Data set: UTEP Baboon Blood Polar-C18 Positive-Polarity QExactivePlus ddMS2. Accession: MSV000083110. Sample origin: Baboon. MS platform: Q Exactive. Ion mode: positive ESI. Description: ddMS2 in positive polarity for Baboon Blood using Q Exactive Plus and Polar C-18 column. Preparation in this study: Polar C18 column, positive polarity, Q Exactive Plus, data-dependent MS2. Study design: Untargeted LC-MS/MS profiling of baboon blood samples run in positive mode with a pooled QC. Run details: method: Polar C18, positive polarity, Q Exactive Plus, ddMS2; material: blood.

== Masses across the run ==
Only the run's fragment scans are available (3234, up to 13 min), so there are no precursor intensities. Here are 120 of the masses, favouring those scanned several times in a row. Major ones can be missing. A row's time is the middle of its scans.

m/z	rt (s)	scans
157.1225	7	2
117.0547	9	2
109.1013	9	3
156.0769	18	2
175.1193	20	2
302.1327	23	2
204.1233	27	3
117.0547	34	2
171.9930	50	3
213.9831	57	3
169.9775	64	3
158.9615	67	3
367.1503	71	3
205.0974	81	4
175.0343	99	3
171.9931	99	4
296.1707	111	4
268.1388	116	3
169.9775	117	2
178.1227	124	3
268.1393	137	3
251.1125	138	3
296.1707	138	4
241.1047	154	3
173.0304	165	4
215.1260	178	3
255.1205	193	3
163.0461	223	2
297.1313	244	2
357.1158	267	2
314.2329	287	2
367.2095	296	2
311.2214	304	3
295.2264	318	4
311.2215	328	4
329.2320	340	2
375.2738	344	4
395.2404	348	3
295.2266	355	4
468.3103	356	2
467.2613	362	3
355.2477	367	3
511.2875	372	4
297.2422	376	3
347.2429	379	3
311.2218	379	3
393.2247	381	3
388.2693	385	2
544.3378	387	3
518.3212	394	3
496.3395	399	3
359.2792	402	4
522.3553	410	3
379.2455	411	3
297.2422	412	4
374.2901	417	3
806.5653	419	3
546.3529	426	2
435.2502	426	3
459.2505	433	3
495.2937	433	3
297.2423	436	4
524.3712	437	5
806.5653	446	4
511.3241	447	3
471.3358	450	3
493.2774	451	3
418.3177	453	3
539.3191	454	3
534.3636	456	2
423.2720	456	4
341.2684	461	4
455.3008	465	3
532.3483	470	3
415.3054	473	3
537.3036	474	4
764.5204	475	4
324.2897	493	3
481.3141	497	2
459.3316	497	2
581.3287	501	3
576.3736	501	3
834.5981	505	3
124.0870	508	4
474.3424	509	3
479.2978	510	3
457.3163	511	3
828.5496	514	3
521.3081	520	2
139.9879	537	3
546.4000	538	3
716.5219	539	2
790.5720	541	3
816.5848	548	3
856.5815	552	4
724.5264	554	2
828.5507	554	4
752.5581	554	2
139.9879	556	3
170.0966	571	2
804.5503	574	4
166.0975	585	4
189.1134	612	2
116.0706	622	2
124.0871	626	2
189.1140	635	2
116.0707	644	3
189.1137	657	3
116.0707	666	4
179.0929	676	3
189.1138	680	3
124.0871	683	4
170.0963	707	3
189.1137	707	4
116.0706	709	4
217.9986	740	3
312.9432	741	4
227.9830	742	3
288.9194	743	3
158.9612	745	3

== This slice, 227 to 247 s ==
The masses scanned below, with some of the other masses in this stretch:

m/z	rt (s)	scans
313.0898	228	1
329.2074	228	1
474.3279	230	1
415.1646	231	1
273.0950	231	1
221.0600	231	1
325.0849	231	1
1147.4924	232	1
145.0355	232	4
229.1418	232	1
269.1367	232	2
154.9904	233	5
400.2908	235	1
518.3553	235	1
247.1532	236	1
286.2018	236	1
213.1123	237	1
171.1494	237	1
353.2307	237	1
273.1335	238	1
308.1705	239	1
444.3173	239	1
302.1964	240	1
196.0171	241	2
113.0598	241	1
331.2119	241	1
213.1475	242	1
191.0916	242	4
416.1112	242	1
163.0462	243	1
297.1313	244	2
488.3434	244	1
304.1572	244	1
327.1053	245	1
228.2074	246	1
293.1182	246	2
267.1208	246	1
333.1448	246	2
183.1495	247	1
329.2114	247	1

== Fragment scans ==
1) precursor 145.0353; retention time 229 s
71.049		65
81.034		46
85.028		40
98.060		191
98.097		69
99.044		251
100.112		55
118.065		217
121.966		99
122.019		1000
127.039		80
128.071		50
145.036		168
Small ions: 99.044 C5H7O2+, 71.049 C4H7O+. No formula scored well. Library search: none.

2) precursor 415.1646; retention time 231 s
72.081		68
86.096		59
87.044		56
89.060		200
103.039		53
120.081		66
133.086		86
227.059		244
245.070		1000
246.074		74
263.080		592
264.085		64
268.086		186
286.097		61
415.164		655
Small ions: 133.086 C6H13O3+, 120.081 C8H10N+, 103.039 C4H7O3+, 89.060 C4H9O2+, 87.044 C4H7O2+, 86.096 C5H12N+, 72.081 C4H10N+. Possible markers: 89.060 (polyethylene glycol unit). No formula scored well. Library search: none.

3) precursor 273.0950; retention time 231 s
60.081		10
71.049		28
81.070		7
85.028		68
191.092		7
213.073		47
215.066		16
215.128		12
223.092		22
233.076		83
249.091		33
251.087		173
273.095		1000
Losses from the precursor: C2H4O2 to 213.073. Small ions: 85.028 C4H5O2+, 71.049 C4H7O+, 60.081 C3H10N+. Possible markers: 85.028 (the acylcarnitine marker). No formula scored well. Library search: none.

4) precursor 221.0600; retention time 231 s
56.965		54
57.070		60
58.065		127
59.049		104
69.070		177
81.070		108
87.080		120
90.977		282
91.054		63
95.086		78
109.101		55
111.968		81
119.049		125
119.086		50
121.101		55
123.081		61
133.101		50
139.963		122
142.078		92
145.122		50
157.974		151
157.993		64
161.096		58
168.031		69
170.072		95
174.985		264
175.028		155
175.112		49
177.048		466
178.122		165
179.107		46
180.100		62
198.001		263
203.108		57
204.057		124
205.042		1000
Small ions: 87.080 C5H11O+, 81.070 C6H9+, 69.070 C5H9+, 59.049 C3H7O+, 58.065 C3H8N+, 57.070 C4H9+. No formula scored well. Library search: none.

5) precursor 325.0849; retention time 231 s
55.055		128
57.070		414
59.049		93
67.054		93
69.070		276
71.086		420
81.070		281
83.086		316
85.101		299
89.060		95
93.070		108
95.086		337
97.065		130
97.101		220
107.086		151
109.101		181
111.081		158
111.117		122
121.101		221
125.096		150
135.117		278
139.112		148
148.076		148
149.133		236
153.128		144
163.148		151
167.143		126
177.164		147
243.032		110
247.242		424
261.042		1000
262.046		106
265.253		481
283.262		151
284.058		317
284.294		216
Small ions: 149.133 C11H17+, 139.112 C9H15O+, 135.117 C10H15+, 125.096 C8H13O+, 121.101 C9H13+, 111.117 C8H15+, 111.081 C7H11O+, 109.101 C8H13+, 107.086 C8H11+, 97.101 C7H13+, 97.065 C6H9O+, 95.086 C7H11+, 93.070 C7H9+, 89.060 C4H9O2+, 85.101 C6H13+, 83.086 C6H11+, 81.070 C6H9+, 71.086 C5H11+, 69.070 C5H9+, 67.054 C5H7+, 59.049 C3H7O+, 57.070 C4H9+, 55.055 C4H7+. No formula scored well. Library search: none.

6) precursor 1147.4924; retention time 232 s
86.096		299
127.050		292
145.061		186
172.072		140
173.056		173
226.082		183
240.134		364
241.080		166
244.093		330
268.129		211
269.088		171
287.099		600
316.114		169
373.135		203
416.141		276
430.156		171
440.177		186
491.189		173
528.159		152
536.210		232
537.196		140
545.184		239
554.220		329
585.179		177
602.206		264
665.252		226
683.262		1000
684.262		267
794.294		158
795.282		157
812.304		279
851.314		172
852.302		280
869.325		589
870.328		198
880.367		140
Small ions: 173.056 C6H9N2O4+, 172.072 C6H10N3O3+, 145.061 C5H9N2O3+, 127.050 C5H7N2O2+, 86.096 C5H12N+. Possible markers: 86.096 (leucine or isoleucine immonium). No formula scored well. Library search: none.

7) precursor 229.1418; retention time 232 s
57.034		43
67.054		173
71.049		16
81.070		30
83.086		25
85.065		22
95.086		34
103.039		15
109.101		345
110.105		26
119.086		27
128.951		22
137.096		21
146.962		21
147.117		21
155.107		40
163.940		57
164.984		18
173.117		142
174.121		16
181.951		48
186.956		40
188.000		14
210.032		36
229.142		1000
Small ions: 173.117 C9H17O3+, 155.107 C9H15O2+, 137.096 C9H13O+, 109.101 C8H13+, 95.086 C7H11+, 85.065 C5H9O+, 83.086 C6H11+, 81.070 C6H9+, 67.054 C5H7+, 57.034 C3H5O+. No formula scored well. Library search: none.

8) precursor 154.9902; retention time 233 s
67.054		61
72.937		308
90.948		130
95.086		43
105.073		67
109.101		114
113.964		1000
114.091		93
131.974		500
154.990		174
Reads as inorganic or metal-containing ion. Estimated probability 0.80.

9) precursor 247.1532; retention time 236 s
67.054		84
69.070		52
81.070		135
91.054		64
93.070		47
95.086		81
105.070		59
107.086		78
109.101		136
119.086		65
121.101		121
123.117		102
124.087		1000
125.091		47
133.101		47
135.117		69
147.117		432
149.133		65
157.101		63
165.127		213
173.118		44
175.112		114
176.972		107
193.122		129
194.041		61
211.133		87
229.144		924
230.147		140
The ion is C12H23O5+. Estimated probability 1.00.
Peaks: 229.144 = C12H21O4+ (H2O lost); 211.133 = C12H19O3+ (2 H2O lost); 193.122 = C12H17O2+ (3 H2O lost); 175.112 = C12H15O+; 173.118 = C9H17O3+ (C3H6O2 lost); 165.127 = C11H17O+; 157.101 = C12H13+; 149.133 = C11H17+; 147.117 = C11H15+; 135.117 = C10H15+; 133.101 = C10H13+; 123.117 = C9H15+; 121.101 = C9H13+; 119.086 = C9H11+; 109.101 = C8H13+; 107.086 = C8H11+; 105.070 = C8H9+; 95.086 = C7H11+; 93.070 = C7H9+; 91.054 = C7H7+; 81.070 = C6H9+; 69.070 = C5H9+; 67.054 = C5H7+

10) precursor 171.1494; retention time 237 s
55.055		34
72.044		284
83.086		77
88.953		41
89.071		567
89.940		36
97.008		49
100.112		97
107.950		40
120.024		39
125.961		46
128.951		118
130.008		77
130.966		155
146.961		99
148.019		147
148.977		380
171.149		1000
Tentatively 3-Cyclohexyl-1,1-dimethylurea, CN(C)C(=O)NC1CCCCC1 or a related isomer (C9H18N2O, [M+H]+). Estimated probability 0.63.
Peaks: 171.149 = precursor; 100.112 = C6H14N+ (C3H5NO lost); 89.071 = C3H9N2O+ (C6H10 lost); 83.086 = C6H11+ (C3H8N2O lost); 72.044 = C3H6NO+ (C6H13N lost); 55.055 = C4H7+
Possible structures for C9H18N2O [M+H]+ (probability): 3-Cyclohexyl-1,1-dimethylurea, CN(C)C(=O)NC1CCCCC1, p=29%; something else, p=71%

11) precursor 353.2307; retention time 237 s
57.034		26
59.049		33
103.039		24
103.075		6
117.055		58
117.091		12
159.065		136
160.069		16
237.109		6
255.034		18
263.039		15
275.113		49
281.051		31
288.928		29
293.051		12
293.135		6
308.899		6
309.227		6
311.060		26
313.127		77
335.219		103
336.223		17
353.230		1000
Losses from the precursor: H2O to 335.219. Small ions: 159.065 C7H11O4+, 117.091 C6H13O2+, 117.055 C5H9O3+, 103.039 C4H7O3+, 59.049 C3H7O+, 57.034 C3H5O+. No formula scored well. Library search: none.

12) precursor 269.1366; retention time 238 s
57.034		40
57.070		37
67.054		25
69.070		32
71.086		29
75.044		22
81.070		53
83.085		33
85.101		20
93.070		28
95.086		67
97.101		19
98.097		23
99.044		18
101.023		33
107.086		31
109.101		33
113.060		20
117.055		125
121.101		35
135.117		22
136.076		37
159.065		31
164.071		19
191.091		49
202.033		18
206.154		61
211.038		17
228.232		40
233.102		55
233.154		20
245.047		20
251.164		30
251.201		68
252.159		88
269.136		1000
Ion C12H22NaO5+, likely [M+Na]+ of C12H22O5; structure open. Another ion of the same compound would help confirm this. Estimated probability 0.84.
Peaks: 269.136 = precursor; 191.091 = C8H15O5+ (C4H7Na lost); 159.065 = C7H11O4+; 135.117 = C10H15+; 121.101 = C9H13+; 117.055 = C5H9O3+; 113.060 = C6H9O2+; 109.101 = C8H13+; 107.086 = C8H11+; 101.023 = C4H5O3+; 99.044 = C5H7O2+; 97.101 = C7H13+; 95.086 = C7H11+; 93.070 = C7H9+; 85.101 = C6H13+; 83.085 = C6H11+; 81.070 = C6H9+; 75.044 = C3H7O2+; 71.086 = C5H11+; 69.070 = C5H9+; 67.054 = C5H7+; 57.070 = C4H9+; 57.034 = C3H5O+

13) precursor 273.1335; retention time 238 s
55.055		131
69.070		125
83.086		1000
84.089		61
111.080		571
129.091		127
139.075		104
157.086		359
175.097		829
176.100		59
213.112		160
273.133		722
Best ion formula, uncertain: C13H21O6+. Estimated probability 0.59.
Peaks: 273.133 = precursor; 213.112 = C11H17O4+ (C2H4O2 lost); 175.097 = C8H15O4+ (C5H6O2 lost); 157.086 = C8H13O3+; 139.075 = C8H11O2+; 129.091 = C7H13O2+; 111.080 = C7H11O+; 83.086 = C6H11+; 69.070 = C5H9+; 55.055 = C4H7+

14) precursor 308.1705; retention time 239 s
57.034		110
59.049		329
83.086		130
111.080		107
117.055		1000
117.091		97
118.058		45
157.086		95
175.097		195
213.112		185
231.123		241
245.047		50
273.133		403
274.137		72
Best ion formula, uncertain: C13H26NO7+.
Peaks: 273.133 = C13H21O6+ (H2O + NH3 lost); 231.123 = C11H19O5+ (C2H7NO2 lost); 213.112 = C11H17O4+; 175.097 = C8H15O4+; 157.086 = C8H13O3+; 117.091 = C6H13O2+; 117.055 = C5H9O3+; 111.080 = C7H11O+; 83.086 = C6H11+; 59.049 = C3H7O+; 57.034 = C3H5O+

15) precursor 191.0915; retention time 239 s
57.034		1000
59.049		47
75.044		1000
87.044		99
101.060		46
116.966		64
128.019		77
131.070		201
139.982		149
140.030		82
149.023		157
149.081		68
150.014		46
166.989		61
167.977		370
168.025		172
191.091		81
Ion C8H15O5+, likely [M+H]+ of C8H14O5; structure open. Estimated probability 0.78.
Peaks: 191.091 = precursor; 149.081 = C6H13O4+ (C2H2O lost); 131.070 = C6H11O3+ (C2H4O2 lost); 101.060 = C5H9O2+ (C3H6O3 lost); 87.044 = C4H7O2+; 75.044 = C3H7O2+; 59.049 = C3H7O+; 57.034 = C3H5O+

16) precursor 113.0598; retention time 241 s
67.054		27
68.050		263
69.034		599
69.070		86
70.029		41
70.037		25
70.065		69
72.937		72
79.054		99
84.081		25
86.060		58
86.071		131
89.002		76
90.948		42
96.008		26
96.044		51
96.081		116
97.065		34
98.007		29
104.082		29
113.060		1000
Losses from the precursor: CO2 to 69.070. Small ions: 97.065 C6H9O+, 79.054 C6H7+, 70.029 C3H4NO+, 69.070 C5H9+, 69.034 C4H5O+, 68.050 C4H6N+. No formula scored well. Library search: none.

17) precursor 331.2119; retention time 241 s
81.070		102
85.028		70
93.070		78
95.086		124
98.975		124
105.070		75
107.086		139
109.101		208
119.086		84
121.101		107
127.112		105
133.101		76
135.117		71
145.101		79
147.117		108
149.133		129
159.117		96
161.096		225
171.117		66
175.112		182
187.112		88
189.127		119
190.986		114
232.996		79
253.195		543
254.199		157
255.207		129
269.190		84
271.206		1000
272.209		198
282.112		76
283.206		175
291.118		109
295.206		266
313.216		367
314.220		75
Small ions: 149.133 C11H17+, 135.117 C10H15+, 127.112 C8H15O+, 121.101 C9H13+, 119.086 C9H11+, 109.101 C8H13+, 107.086 C8H11+, 105.070 C8H9+, 95.086 C7H11+, 93.070 C7H9+, 85.028 C4H5O2+, 81.070 C6H9+. No formula scored well. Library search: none.

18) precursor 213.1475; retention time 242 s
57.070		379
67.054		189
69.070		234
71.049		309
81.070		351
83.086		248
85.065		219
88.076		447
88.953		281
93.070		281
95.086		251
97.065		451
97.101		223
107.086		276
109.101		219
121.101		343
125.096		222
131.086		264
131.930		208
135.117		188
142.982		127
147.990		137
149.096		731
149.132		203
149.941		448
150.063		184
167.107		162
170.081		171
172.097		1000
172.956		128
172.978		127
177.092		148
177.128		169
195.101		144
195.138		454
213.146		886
Losses from the precursor: 2 H2O to 177.128, C2H6O to 167.107, CH2O2 + H2O to 149.132. Small ions: 149.132 C11H17+, 135.117 C10H15+, 125.096 C8H13O+, 121.101 C9H13+, 109.101 C8H13+, 107.086 C8H11+, 97.101 C7H13+, 97.065 C6H9O+, 95.086 C7H11+, 93.070 C7H9+, 85.065 C5H9O+, 83.086 C6H11+, 81.070 C6H9+, 71.049 C4H7O+, 69.070 C5H9+, 67.054 C5H7+, 57.070 C4H9+. No formula scored well. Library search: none.

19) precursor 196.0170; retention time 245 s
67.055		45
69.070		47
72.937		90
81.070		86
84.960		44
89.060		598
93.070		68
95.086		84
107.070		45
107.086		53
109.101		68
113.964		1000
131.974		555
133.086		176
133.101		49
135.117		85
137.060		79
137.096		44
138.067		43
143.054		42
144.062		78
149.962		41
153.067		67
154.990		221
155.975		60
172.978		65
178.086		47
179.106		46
Probably not a sample metabolite as such: iron adduct ion, FeC6H10N3O+. Estimated probability 0.73.

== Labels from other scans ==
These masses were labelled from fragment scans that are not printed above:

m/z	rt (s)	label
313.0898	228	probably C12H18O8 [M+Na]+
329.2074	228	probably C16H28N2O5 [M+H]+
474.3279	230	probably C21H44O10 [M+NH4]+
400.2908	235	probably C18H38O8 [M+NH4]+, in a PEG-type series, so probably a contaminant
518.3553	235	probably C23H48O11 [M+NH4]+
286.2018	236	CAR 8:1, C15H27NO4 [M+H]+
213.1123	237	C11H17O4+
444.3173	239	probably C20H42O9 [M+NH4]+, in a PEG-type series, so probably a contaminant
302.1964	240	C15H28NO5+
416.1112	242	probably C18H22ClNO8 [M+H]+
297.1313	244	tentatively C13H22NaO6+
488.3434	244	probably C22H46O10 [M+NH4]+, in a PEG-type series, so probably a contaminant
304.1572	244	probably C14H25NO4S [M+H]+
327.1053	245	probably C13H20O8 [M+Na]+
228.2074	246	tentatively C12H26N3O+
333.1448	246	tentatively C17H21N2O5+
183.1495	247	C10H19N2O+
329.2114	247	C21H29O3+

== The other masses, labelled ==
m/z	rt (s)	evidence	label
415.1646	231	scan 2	unknown
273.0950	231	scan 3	unknown
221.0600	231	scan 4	unknown
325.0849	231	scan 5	unknown
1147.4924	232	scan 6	unknown
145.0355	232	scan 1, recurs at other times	unknown (perhaps background, or a peak's tail)
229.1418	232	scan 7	unknown
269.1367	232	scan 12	probably C12H22O5 [M+Na]+
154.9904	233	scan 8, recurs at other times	probably an inorganic or metal-containing ion (perhaps background, or a peak's tail)
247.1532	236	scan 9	C12H23O5+
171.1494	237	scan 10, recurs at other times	tentatively 3-Cyclohexyl-1,1-dimethylurea or an isomer, C9H18N2O [M+H]+ (perhaps background, or a peak's tail)
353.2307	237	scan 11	unknown
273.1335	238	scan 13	tentatively C13H21O6+
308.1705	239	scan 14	tentatively C13H26NO7+
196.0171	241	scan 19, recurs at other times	probably an iron adduct ion (perhaps background, or a peak's tail)
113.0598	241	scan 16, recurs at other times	unknown (perhaps background, or a peak's tail)
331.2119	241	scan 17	unknown
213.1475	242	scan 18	unknown
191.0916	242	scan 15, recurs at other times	probably C8H14O5 [M+H]+ (perhaps background, or a peak's tail)
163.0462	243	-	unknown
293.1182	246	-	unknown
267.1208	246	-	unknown